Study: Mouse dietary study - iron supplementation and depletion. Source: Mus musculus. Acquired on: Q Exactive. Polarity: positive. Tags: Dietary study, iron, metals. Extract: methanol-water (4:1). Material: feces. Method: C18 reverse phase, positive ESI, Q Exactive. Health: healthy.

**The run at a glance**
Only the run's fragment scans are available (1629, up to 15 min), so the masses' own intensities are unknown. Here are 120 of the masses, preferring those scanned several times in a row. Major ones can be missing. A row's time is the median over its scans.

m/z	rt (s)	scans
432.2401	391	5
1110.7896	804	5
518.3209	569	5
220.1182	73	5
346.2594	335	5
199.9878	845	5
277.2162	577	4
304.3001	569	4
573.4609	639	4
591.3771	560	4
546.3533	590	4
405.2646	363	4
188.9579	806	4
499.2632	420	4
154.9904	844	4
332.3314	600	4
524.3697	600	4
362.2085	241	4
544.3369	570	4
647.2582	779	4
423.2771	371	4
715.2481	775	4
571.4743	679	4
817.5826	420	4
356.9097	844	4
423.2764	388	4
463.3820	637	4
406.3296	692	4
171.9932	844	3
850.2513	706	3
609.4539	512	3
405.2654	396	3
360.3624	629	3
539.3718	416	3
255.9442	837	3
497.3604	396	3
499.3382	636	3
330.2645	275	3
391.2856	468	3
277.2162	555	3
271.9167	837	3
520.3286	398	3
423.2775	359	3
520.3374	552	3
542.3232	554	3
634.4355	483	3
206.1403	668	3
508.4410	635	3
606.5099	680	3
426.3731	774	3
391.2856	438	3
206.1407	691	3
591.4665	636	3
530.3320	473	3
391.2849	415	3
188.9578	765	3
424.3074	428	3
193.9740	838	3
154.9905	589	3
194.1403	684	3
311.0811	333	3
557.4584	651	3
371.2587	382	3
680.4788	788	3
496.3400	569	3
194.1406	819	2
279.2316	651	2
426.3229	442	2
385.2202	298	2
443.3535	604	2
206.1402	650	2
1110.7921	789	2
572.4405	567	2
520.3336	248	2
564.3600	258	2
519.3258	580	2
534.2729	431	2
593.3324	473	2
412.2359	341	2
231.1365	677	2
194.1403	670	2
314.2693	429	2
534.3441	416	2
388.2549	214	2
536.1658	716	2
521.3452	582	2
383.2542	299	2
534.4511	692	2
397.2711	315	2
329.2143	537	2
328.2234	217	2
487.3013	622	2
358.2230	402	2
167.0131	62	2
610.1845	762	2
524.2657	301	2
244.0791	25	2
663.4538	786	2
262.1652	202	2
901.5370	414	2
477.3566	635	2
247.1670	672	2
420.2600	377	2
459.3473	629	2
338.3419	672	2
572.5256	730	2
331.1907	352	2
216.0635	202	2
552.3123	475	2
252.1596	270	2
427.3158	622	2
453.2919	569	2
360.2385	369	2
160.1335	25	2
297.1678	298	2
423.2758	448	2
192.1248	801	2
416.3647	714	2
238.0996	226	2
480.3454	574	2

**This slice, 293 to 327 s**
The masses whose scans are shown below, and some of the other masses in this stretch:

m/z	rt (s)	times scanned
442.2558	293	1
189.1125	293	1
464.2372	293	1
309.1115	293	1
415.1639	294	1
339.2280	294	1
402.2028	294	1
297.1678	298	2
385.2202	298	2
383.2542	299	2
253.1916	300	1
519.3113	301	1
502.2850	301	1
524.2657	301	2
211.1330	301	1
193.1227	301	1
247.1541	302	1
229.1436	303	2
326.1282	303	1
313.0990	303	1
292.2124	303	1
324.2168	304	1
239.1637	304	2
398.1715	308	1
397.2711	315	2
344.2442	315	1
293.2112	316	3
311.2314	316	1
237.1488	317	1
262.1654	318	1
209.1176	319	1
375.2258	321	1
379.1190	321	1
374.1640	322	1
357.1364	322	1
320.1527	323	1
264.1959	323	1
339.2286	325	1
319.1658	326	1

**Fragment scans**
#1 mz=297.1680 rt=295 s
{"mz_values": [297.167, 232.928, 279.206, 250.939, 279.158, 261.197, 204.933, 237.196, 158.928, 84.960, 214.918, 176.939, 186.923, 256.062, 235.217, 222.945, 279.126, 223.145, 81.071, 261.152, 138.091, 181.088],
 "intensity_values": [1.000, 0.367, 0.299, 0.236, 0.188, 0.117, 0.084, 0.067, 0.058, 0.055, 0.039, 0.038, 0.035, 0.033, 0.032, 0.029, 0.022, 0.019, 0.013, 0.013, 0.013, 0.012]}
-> Reads as inorganic or metal-containing ion. This scan alone may not settle the call. (p = 0.78)

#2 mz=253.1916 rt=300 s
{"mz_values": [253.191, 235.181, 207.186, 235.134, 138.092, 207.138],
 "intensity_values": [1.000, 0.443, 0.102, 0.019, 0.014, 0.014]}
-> [M+H]+ of C14H24N2O2; best candidate, uncertain: 10-(1-methylimidazol-2-yl)decanoic acid, Cn1ccnc1CCCCCCCCCC(=O)O. (p = 0.50).
Chance of each structure for C14H24N2O2 [M+H]+: 0.50 10-(1-methylimidazol-2-yl)decanoic acid, Cn1ccnc1CCCCCCCCCC(=O)O | 0.50 not listed
Annotated peaks: 207.186: C13H23N2+ loss of CH2O2 | 235.181: C14H23N2O+ loss of H2O | 253.191: C14H25N2O2+ (precursor)

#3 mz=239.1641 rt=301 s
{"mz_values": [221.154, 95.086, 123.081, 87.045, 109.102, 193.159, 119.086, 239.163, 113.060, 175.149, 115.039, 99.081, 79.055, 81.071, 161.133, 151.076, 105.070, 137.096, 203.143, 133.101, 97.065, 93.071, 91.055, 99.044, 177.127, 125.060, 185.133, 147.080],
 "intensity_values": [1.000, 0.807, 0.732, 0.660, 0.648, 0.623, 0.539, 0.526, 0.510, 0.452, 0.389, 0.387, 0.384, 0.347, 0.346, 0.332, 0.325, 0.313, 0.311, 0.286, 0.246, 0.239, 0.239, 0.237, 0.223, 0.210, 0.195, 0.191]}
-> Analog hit: 5-hydroxyculmorin | CC1(C)C(O)CCC2(C)C3C(O)CC2(C)C(O)C31 | [M+H-H2O]+ | delta +1.9793 | +O -CH2. Ion formula C14H23O3+. The scaffold is a hypothesis.
Annotated peaks: 79.055: C6H7+ loss of C8H16O3 | 81.071: C6H9+ loss of C8H14O3 | 87.045: C4H7O2+ loss of C10H16O | 91.055: C7H7+ loss of C7H16O3 | 93.071: C7H9+ loss of C7H14O3 | 95.086: C7H11+ loss of C7H12O3 | 97.065: C6H9O+ loss of C8H14O2 | 99.044: C5H7O2+ loss of C9H16O | 99.081: C6H11O+ loss of C8H12O2 | 105.070: C8H9+ loss of C6H14O3 | 109.102: C8H13+ loss of C6H10O3 | 113.060: C6H9O2+ loss of C8H14O | 119.086: C9H11+ loss of C5H12O3 | 123.081: C8H11O+ loss of C6H12O2 | 125.060: C7H9O2+ loss of C7H14O | 133.101: C10H13+ loss of C4H10O3 | 137.096: C9H13O+ loss of C5H10O2 | 151.076: C9H11O2+ loss of C5H12O | 161.133: C12H17+ loss of C2H6O3 | 175.149: C13H19+ loss of CH2O2 + H2O | 177.127: C12H17O+ loss of C2H6O2 | 193.159: C13H21O+ loss of CH2O2 | 203.143: C14H19O+ loss of 2 H2O | 221.154: C14H21O2+ loss of H2O | 239.163: C14H23O3+ (precursor)

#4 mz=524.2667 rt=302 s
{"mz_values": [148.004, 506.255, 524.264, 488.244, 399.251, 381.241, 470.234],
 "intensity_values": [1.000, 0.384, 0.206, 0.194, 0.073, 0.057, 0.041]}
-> Ion C25H43NNaO7S+, likely [M+Na]+ of C25H43NO7S; structure open. (p = 0.96). Likely class: Steroids and steroid derivatives.
Chance of each structure for C25H43NO7S [M+Na]+: 0.10 CC(CC(=O)NCCS(=O)(=O)O)C1CCC2C3C(O)C(O)C4CC(O)CCC4(C)C3CCC12C (in silico) | 0.03 CC12CCC(O)CC1CC(O)C1C2CC(O)C2(C)C(CCCC(=O)NCCS(=O)(=O)O)CCC12 | 0.87 not listed
Annotated peaks: 399.251: C23H36NaO4+ loss of C2H7NO3S | 506.255: C25H41NNaO6S+ loss of H2O | 524.264: C25H43NNaO7S+ (precursor)

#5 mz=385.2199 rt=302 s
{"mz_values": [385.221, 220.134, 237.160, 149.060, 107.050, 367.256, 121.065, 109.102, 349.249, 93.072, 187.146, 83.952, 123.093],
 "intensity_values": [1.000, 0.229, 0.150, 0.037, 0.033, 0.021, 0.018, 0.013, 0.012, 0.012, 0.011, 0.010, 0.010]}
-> Composition C18H34NaO7+; not identified further. This ion alone may not settle the call.

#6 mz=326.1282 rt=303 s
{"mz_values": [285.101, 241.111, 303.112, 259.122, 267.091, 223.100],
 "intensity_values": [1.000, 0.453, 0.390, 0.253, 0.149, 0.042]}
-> Reads as metal adduct ion. (p = 0.54)

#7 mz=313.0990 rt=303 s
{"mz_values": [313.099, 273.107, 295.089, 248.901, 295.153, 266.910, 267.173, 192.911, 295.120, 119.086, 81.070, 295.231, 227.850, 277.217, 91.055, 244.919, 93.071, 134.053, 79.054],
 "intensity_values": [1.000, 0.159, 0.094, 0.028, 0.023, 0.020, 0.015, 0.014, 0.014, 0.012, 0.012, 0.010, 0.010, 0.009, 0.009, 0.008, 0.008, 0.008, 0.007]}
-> Neutral losses: H2O to 295.089. Fragments with one fitting formula: 119.086 C9H11+, 91.055 C7H7+, 81.070 C6H9+.

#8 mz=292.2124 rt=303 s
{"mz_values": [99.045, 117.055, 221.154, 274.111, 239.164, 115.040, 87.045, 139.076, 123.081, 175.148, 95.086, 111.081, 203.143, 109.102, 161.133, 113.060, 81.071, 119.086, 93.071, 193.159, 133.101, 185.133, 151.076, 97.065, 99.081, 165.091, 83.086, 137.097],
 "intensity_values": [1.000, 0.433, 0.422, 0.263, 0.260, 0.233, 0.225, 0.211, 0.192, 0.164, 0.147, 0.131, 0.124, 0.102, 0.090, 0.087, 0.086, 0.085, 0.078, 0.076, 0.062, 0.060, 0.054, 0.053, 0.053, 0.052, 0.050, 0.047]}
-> Tentatively the lipid FA 14:1;O3 (C14H26O5, [M+NH4]+). (p = 0.70).
Annotated peaks: 81.071: C6H9+ | 83.086: C6H11+ | 87.045: C4H7O2+ | 93.071: C7H9+ | 95.086: C7H11+ | 97.065: C6H9O+ | 99.045: C5H7O2+ | 99.081: C6H11O+ loss of C8H19NO4 | 109.102: C8H13+ | 111.081: C7H11O+ | 113.060: C6H9O2+ | 115.040: C5H7O3+ | 117.055: C5H9O3+ loss of C9H21NO2 | 119.086: C9H11+ | 123.081: C8H11O+ | 133.101: C10H13+ | 137.097: C9H13O+ | 139.076: C8H11O2+ | 151.076: C9H11O2+ | 161.133: C12H17+ | 175.148: C13H19+ | 193.159: C13H21O+ | 203.143: C14H19O+ | 221.154: C14H21O2+ | 239.164: C14H23O3+ loss of 2 H2O + NH3

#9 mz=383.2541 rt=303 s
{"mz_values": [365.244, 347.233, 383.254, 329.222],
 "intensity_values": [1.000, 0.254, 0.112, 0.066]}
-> Ion C20H35N2O5+, likely [M+H]+ of C20H34N2O5; structure open. (p = 0.92).
Chance of each structure for C20H34N2O5 [M+H]+: 0.18 CCCCCC(O)c1c(C=CC(O)C(O)CCCC(=O)OC)nc(C)n1C | 0.06 CC1(C(O)CCN2C(=O)NC(=O)C2CCCCCCC(=O)O)CCCCC1 | 0.06 CC1(CCCCCCC(=O)O)C(=O)NC(=O)N1CCC(O)C1CCCCC1 | 0.04 CC1CCC(C(O)CCn2c(CCCCCCC(=O)O)c(O)[nH]c2=O)CC1 | 0.66 not listed
Annotated peaks: 329.222: C20H29N2O2+ loss of 3 H2O | 347.233: C20H31N2O3+ loss of 2 H2O | 365.244: C20H33N2O4+ loss of H2O | 383.254: C20H35N2O5+ (precursor)

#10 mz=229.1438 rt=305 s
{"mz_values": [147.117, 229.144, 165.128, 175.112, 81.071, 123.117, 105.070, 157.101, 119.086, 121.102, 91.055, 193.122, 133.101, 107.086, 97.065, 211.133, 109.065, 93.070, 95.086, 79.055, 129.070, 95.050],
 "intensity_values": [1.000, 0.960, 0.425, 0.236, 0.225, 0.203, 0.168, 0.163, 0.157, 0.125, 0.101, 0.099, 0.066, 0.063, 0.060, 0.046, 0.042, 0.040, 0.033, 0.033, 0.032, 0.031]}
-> [M+H]+ of C12H20O4. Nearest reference: FA 12:2;O2; the fit is partial.
Annotated peaks: 79.055: C6H7+ loss of C6H14O4 | 81.071: C6H9+ loss of C6H12O4 | 91.055: C7H7+ | 93.070: C7H9+ loss of C5H12O4 | 95.050: C6H7O+ loss of C6H14O3 | 95.086: C7H11+ loss of C5H10O4 | 97.065: C6H9O+ loss of C6H12O3 | 105.070: C8H9+ | 107.086: C8H11+ loss of C4H10O4 | 109.065: C7H9O+ loss of C5H12O3 | 119.086: C9H11+ | 121.102: C9H13+ loss of C3H8O4 | 123.117: C9H15+ loss of C3H6O4 | 129.070: C10H9+ | 133.101: C10H13+ | 147.117: C11H15+ | 157.101: C12H13+ | 165.128: C11H17O+ loss of CH2O2 + H2O | 175.112: C12H15O+ loss of 3 H2O | 193.122: C12H17O2+ loss of 2 H2O | 229.144: C12H21O4+ (precursor)

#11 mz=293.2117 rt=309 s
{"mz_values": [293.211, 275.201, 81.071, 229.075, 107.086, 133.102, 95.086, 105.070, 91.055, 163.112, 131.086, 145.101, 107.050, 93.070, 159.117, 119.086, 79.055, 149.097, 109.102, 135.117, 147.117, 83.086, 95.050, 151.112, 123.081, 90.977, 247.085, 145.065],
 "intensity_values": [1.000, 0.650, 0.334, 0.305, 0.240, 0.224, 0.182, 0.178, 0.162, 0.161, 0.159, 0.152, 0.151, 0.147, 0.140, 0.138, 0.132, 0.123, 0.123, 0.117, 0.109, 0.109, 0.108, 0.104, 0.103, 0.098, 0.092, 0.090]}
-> Composition C18H29O3+; not identified further. (p = 1.00).
Chance of each structure for C18H28O3 [M+H]+: 0.06 FA 18:4+1O, CCC=CCC1C(=O)C=CC1CCCCCCCC(=O)O | 0.05 12,13(S)-EOTrE, CCC=CCC1OC1=CC=CCCCCCCCC(=O)O | 0.89 not listed
Annotated peaks: 79.055: C6H7+ | 81.071: C6H9+ | 83.086: C6H11+ | 91.055: C7H7+ | 93.070: C7H9+ | 95.050: C6H7O+ loss of C12H22O2 | 95.086: C7H11+ loss of C11H18O3 | 105.070: C8H9+ loss of C10H20O3 | 107.050: C7H7O+ loss of C11H22O2 | 107.086: C8H11+ loss of C10H18O3 | 109.102: C8H13+ loss of C10H16O3 | 119.086: C9H11+ loss of C9H18O3 | 123.081: C8H11O+ loss of C10H18O2 | 131.086: C10H11+ loss of C8H18O3 | 133.102: C10H13+ loss of C8H16O3 | 135.117: C10H15+ loss of C8H14O3 | 145.065: C10H9O+ | 145.101: C11H13+ loss of C7H16O3 | 147.117: C11H15+ loss of C7H14O3 | 149.097: C10H13O+ loss of C8H16O2 | 151.112: C10H15O+ loss of C8H14O2 | 159.117: C12H15+ loss of C6H14O3 | 163.112: C11H15O+ loss of C7H14O2 | 275.201: C18H27O2+ loss of H2O | 293.211: C18H29O3+ (precursor)

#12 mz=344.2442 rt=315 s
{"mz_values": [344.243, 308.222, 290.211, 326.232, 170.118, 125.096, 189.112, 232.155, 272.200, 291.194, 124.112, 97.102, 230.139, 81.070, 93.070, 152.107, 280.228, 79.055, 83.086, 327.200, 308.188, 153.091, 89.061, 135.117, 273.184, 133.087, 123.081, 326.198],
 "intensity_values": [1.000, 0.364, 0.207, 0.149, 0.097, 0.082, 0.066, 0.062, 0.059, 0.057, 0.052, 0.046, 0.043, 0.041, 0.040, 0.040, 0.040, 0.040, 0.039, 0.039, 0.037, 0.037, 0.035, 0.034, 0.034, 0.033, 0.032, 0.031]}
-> Composition C18H34NO5+; not identified further. (p = 0.99).
Annotated peaks: 79.055: C6H7+ | 81.070: C6H9+ | 83.086: C6H11+ | 93.070: C7H9+ | 97.102: C7H13+ | 123.081: C8H11O+ | 124.112: C8H14N+ | 125.096: C8H13O+ | 135.117: C10H15+ | 152.107: C9H14NO+ loss of C9H20O4 | 153.091: C9H13O2+ loss of C9H21NO3 | 170.118: C9H16NO2+ loss of C9H18O3 | 189.112: C9H17O4+ loss of C9H17NO | 230.139: C11H20NO4+ loss of C7H14O | 232.155: C11H22NO4+ loss of C7H12O | 280.228: C17H30NO2+ loss of CH2O2 + H2O | 290.211: C18H28NO2+ loss of 3 H2O | 308.222: C18H30NO3+ loss of 2 H2O | 344.243: C18H34NO5+ (precursor)

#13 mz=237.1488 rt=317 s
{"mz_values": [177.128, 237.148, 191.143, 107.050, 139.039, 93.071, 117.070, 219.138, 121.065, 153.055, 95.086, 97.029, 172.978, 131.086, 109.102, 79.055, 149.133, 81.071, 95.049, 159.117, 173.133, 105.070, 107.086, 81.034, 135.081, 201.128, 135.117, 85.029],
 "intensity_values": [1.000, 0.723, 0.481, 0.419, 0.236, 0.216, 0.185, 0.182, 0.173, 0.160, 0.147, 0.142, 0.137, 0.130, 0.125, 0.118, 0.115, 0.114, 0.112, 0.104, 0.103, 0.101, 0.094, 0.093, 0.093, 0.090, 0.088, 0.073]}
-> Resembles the [M+H]+ spectrum of 3a-hydroxy-3,5a,9-trimethyl-2H,3H,3aH,4H,5H,5aH,6H,7H,8H,9bH-naphtho[1,2-b]furan-2-one (CC1=C2C3OC(=O)C(C)C3(O)CCC2(C)CCC1, m/z 251.1642); the precursor differs by -CH2. So [M+H]+ of C14H20O3. The formula is firmer than the structure.
Annotated peaks: 79.055: C6H7+ loss of C8H14O3 | 81.034: C5H5O+ loss of C9H16O2 | 81.071: C6H9+ loss of C8H12O3 | 93.071: C7H9+ loss of C7H12O3 | 95.049: C6H7O+ loss of C8H14O2 | 95.086: C7H11+ loss of C7H10O3 | 105.070: C8H9+ loss of C6H12O3 | 107.050: C7H7O+ loss of C7H14O2 | 107.086: C8H11+ loss of C6H10O3 | 109.102: C8H13+ loss of C6H8O3 | 117.070: C9H9+ loss of C5H12O3 | 121.065: C8H9O+ loss of C6H12O2 | 131.086: C10H11+ loss of C4H10O3 | 135.081: C9H11O+ loss of C5H10O2 | 135.117: C10H15+ loss of C4H6O3 | 149.133: C11H17+ loss of C3H4O3 | 159.117: C12H15+ loss of C2H6O3 | 173.133: C13H17+ loss of CH2O2 + H2O | 177.128: C12H17O+ loss of C2H4O2 | 191.143: C13H19O+ loss of CH2O2 | 201.128: C14H17O+ loss of 2 H2O | 219.138: C14H19O2+ loss of H2O | 237.148: C14H21O3+ (precursor)

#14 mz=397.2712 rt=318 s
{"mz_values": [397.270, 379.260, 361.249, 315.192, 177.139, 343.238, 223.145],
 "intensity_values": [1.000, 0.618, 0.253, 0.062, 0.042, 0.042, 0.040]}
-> Composition C21H37N2O5+; not identified further. (p = 0.93).
Annotated peaks: 177.139: C11H17N2+ | 223.145: C12H19N2O2+ loss of C9H18O3 | 315.192: C15H27N2O5+ loss of C6H10 | 343.238: C21H31N2O2+ loss of 3 H2O | 361.249: C21H33N2O3+ loss of 2 H2O | 379.260: C21H35N2O4+ loss of H2O | 397.270: C21H37N2O5+ (precursor)

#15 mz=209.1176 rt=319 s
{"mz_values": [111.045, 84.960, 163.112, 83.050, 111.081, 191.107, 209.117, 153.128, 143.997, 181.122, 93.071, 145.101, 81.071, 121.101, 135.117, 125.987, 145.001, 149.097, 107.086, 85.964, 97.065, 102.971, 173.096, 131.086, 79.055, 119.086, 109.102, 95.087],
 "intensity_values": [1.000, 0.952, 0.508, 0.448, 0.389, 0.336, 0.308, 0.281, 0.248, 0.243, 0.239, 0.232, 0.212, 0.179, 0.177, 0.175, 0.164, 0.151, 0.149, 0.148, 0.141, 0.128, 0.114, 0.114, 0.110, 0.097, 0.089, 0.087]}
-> Composition C12H17O3+; not identified further. Possibly formed in the source. (p = 1.00).
Annotated peaks: 79.055: C6H7+ loss of C6H10O3 | 81.071: C6H9+ loss of C6H8O3 | 83.050: C5H7O+ loss of C7H10O2 | 93.071: C7H9+ loss of C5H8O3 | 95.087: C7H11+ loss of C5H6O3 | 97.065: C6H9O+ loss of C6H8O2 | 107.086: C8H11+ loss of C4H6O3 | 109.102: C8H13+ loss of C4H4O3 | 111.045: C6H7O2+ loss of C6H10O | 111.081: C7H11O+ loss of C5H6O2 | 119.086: C9H11+ loss of C3H6O3 | 121.101: C9H13+ loss of C3H4O3 | 131.086: C10H11+ loss of C2H6O3 | 135.117: C10H15+ loss of C2H2O3 | 145.101: C11H13+ loss of CH2O2 + H2O | 149.097: C10H13O+ loss of C2H4O2 | 153.128: C10H17O+ loss of C2O2 | 163.112: C11H15O+ loss of CH2O2 | 173.096: C12H13O+ loss of 2 H2O | 181.122: C11H17O2+ loss of CO | 191.107: C12H15O2+ loss of H2O | 209.117: C12H17O3+ (precursor)

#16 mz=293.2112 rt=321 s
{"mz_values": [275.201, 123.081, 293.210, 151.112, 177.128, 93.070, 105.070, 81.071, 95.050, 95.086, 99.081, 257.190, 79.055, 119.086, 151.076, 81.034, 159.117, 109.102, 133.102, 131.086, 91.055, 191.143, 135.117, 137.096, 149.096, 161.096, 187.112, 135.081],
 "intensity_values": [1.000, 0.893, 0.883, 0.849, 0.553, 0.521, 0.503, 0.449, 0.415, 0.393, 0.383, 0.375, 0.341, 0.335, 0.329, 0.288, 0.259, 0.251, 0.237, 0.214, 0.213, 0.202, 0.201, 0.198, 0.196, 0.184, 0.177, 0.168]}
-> Tentative: 8-[3-oxo-2-[(E)-pent-2-enyl]cyclopenten-1-yl]octanoic acid (C18H28O3, [M+H]+), CCC=CCC1=C(CCCCCCCC(=O)O)CCC1=O, or a close isomer. (Fatty Acyls).
Annotated peaks: 79.055: C6H7+ | 81.071: C6H9+ | 91.055: C7H7+ | 93.070: C7H9+ | 95.050: C6H7O+ loss of C12H22O2 | 95.086: C7H11+ loss of C11H18O3 | 105.070: C8H9+ loss of C10H20O3 | 109.102: C8H13+ loss of C10H16O3 | 119.086: C9H11+ loss of C9H18O3 | 123.081: C8H11O+ loss of C10H18O2 | 131.086: C10H11+ loss of C8H18O3 | 133.102: C10H13+ loss of C8H16O3 | 135.081: C9H11O+ loss of C9H18O2 | 135.117: C10H15+ loss of C8H14O3 | 137.096: C9H13O+ loss of C9H16O2 | 149.096: C10H13O+ loss of C8H16O2 | 159.117: C12H15+ loss of C6H14O3 | 177.128: C12H17O+ loss of C6H12O2 | 191.143: C13H19O+ loss of C5H10O2 | 257.190: C18H25O+ loss of 2 H2O | 275.201: C18H27O2+ loss of H2O | 293.210: C18H29O3+ (precursor)

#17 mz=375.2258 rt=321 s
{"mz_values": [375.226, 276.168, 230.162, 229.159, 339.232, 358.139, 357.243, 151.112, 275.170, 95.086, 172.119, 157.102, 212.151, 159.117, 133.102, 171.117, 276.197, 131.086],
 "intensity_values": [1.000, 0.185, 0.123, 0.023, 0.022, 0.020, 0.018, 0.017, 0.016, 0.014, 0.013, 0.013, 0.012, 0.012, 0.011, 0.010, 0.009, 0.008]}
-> Ion formula probably C19H32N2NaO4+. This ion alone may not settle the call.

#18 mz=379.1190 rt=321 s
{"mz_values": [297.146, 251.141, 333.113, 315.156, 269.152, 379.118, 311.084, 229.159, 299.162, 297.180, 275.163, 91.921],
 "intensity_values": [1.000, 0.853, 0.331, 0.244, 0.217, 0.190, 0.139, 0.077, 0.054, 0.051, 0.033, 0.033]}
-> Ion C17H24NaO6S+, likely [M+Na]+ of C17H24O6S; structure open. This ion alone may not settle the call. (p = 0.85).
Annotated peaks: 229.159: C16H21O+ loss of CH3NaO5S | 251.141: C16H20NaO+ loss of CH4O5S | 269.152: C16H22NaO2+ loss of CH2O4S | 297.146: C17H22NaO3+ loss of H2O3S | 299.162: C17H24NaO3+ loss of SO3 | 333.113: C16H22NaO4S+ loss of CH2O2 | 379.118: C17H24NaO6S+ (precursor)

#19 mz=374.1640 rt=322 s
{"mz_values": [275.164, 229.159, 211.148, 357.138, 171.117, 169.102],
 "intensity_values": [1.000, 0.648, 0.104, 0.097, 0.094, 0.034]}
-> Appears at about the same time as scan 18, and together they fit one molecule, C17H24O6S, as [M+Na]+ there and [M+NH4]+ here. The ion is then C17H28NO6S+.
Annotated peaks: 171.117: C13H15+ | 211.148: C16H19+ | 229.159: C16H21O+ | 275.164: C17H23O3+ | 357.138: C17H25O6S+ loss of NH3

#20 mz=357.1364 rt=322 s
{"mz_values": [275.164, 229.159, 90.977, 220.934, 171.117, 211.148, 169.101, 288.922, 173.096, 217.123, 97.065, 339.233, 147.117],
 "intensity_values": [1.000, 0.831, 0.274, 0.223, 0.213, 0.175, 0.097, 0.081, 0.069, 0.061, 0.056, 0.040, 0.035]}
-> Appears at about the same time as scan 18, and together they fit one molecule, C17H24O6S, as [M+Na]+ there and [M+H]+ here. So this ion is probably C17H25O6S+.
Annotated peaks: 97.065: C6H9O+ | 169.101: C13H13+ | 171.117: C13H15+ loss of C4H10O6S | 173.096: C12H13O+ loss of C5H12O5S | 211.148: C16H19+ | 217.123: C14H17O2+ loss of C3H8O4S | 229.159: C16H21O+ loss of CH4O5S | 275.164: C17H23O3+ loss of H2O3S

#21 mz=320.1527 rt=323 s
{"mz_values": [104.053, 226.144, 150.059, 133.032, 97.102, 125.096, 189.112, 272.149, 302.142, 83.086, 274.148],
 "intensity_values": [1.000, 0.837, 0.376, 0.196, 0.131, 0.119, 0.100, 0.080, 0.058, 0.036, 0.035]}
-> Ion C14H26NO5S+, likely [M+H]+ of C14H25NO5S; structure open. (p = 1.00).
Chance of each structure for C14H25NO5S [M+H]+: 0.22 CSCCC(NC(=O)CCCCCCCC(=O)O)C(=O)O (in silico) | 0.78 not listed
Annotated peaks: 97.102: C7H13+ | 104.053: C4H10NS+ | 125.096: C8H13O+ loss of C6H13NO4S | 133.032: C5H9O2S+ loss of C9H17NO3 | 150.059: C5H12NO2S+ loss of C9H14O3 | 189.112: C9H17O4+ loss of C5H9NOS | 226.144: C12H20NO3+ loss of C2H6O2S | 272.149: C13H22NO5+ loss of CH4S | 302.142: C14H24NO4S+ loss of H2O

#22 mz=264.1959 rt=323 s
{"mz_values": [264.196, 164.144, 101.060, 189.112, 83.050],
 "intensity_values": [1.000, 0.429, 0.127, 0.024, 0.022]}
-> Composition C16H26NO2+; not identified further. (p = 0.99).
Annotated peaks: 83.050: C5H7O+ loss of C11H19NO | 101.060: C5H9O2+ loss of C11H17N | 164.144: C11H18N+ loss of C5H8O2 | 264.196: C16H26NO2+ (precursor)

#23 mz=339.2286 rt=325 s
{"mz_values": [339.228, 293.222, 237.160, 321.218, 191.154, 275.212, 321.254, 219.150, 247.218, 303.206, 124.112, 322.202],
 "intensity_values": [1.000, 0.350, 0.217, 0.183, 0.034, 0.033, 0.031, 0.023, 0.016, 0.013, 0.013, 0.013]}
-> Ion C18H31N2O4+, likely [M+H]+ of C18H30N2O4; structure open. (p = 0.87).
Annotated peaks: 191.154: C12H19N2+ loss of C6H12O4 | 219.150: C13H19N2O+ loss of C5H12O3 | 237.160: C13H21N2O2+ loss of C5H10O2 | 247.218: C16H27N2+ loss of C2H4O4 | 275.212: C17H27N2O+ loss of CH2O2 + H2O | 293.222: C17H29N2O2+ loss of CH2O2 | 321.218: C18H29N2O3+ loss of H2O | 339.228: C18H31N2O4+ (precursor)

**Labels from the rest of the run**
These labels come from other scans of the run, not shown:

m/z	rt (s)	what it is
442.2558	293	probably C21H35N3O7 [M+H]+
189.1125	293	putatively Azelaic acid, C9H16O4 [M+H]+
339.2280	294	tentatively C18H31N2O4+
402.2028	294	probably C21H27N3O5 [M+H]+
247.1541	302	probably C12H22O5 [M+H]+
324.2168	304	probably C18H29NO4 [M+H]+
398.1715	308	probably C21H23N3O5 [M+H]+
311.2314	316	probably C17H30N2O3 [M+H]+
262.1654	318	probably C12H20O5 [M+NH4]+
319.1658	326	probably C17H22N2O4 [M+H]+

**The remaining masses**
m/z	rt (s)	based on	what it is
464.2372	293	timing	probably [M+Na]+ of the molecule that gives 442.2558 (C21H35N3O7)
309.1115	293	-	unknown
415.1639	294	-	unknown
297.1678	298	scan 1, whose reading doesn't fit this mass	unknown
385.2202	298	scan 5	probably C18H34NaO7+
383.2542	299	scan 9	probably C20H34N2O5 [M+H]+
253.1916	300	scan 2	tentatively 10-(1-methylimidazol-2-yl)decanoic acid, C14H24N2O2 [M+H]+
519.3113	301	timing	probably [M+NH4]+ of the molecule that gives 524.2657 (C25H43NO7S)
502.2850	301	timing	probably [M+H]+ of the molecule that gives 524.2657 (C25H43NO7S)
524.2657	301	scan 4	probably C25H43NO7S [M+Na]+
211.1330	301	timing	probably [M+H-H2O]+ of the molecule that gives 229.1436 (tentatively FA 12:2;O2 or an isomer)
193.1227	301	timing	probably [M+H-2H2O]+ of the molecule that gives 229.1436 (tentatively FA 12:2;O2 or an isomer)
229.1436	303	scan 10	tentatively FA 12:2;O2 or an isomer, C12H20O4 [M+H]+
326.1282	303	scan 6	probably a metal adduct ion
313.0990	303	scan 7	unknown
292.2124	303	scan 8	tentatively FA 14:1;O3, C14H26O5 [M+NH4]+
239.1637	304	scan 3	C14H23O3+
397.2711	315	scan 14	C21H37N2O5+
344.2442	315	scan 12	C18H34NO5+
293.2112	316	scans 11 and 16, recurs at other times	tentatively 8-[3-oxo-2-[(E)-pent-2-enyl]cyclopenten-1-yl]octanoic acid or an isomer, C18H28O3 [M+H]+ (perhaps background, or a peak's tail)
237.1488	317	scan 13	probably C14H20O3 [M+H]+
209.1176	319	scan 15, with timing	probably [M+H-2H2O]+ of the molecule that gives 262.1654 (C12H20O5)
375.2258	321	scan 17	tentatively C19H32N2NaO4+
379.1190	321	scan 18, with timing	probably [M+Na]+ of the molecule that gives 374.1640 (C17H24O6S)
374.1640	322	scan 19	probably C17H24O6S [M+NH4]+
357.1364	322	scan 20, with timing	probably [M+H]+ of the molecule that gives 374.1640 (C17H24O6S)
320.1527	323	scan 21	probably C14H25NO5S [M+H]+
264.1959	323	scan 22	C16H26NO2+
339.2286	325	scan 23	probably C18H30N2O4 [M+H]+

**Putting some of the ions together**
- At 293 s, 2 masses probably come from one molecule, C21H35N3O7: 442.2558 [M+H]+ and 464.2372 [M+Na]+.
- At 301 s, 3 masses probably come from one molecule, C25H43NO7S: 524.2657 [M+Na]+, 502.2850 [M+H]+ and 519.3113 [M+NH4]+.
- At 303 s, 3 masses probably come from one molecule, tentatively FA 12:2;O2 or an isomer (C12H20O4): 229.1436 [M+H]+, 211.1330 [M+H-H2O]+ and 193.1227 [M+H-2H2O]+.
- At 318 s, 2 masses probably come from one molecule, C12H20O5: 262.1654 [M+NH4]+ and 209.1176 [M+H-2H2O]+.
- At 322 s, 3 masses probably come from one molecule, C17H24O6S: 374.1640 [M+NH4]+, 357.1364 [M+H]+ and 379.1190 [M+Na]+.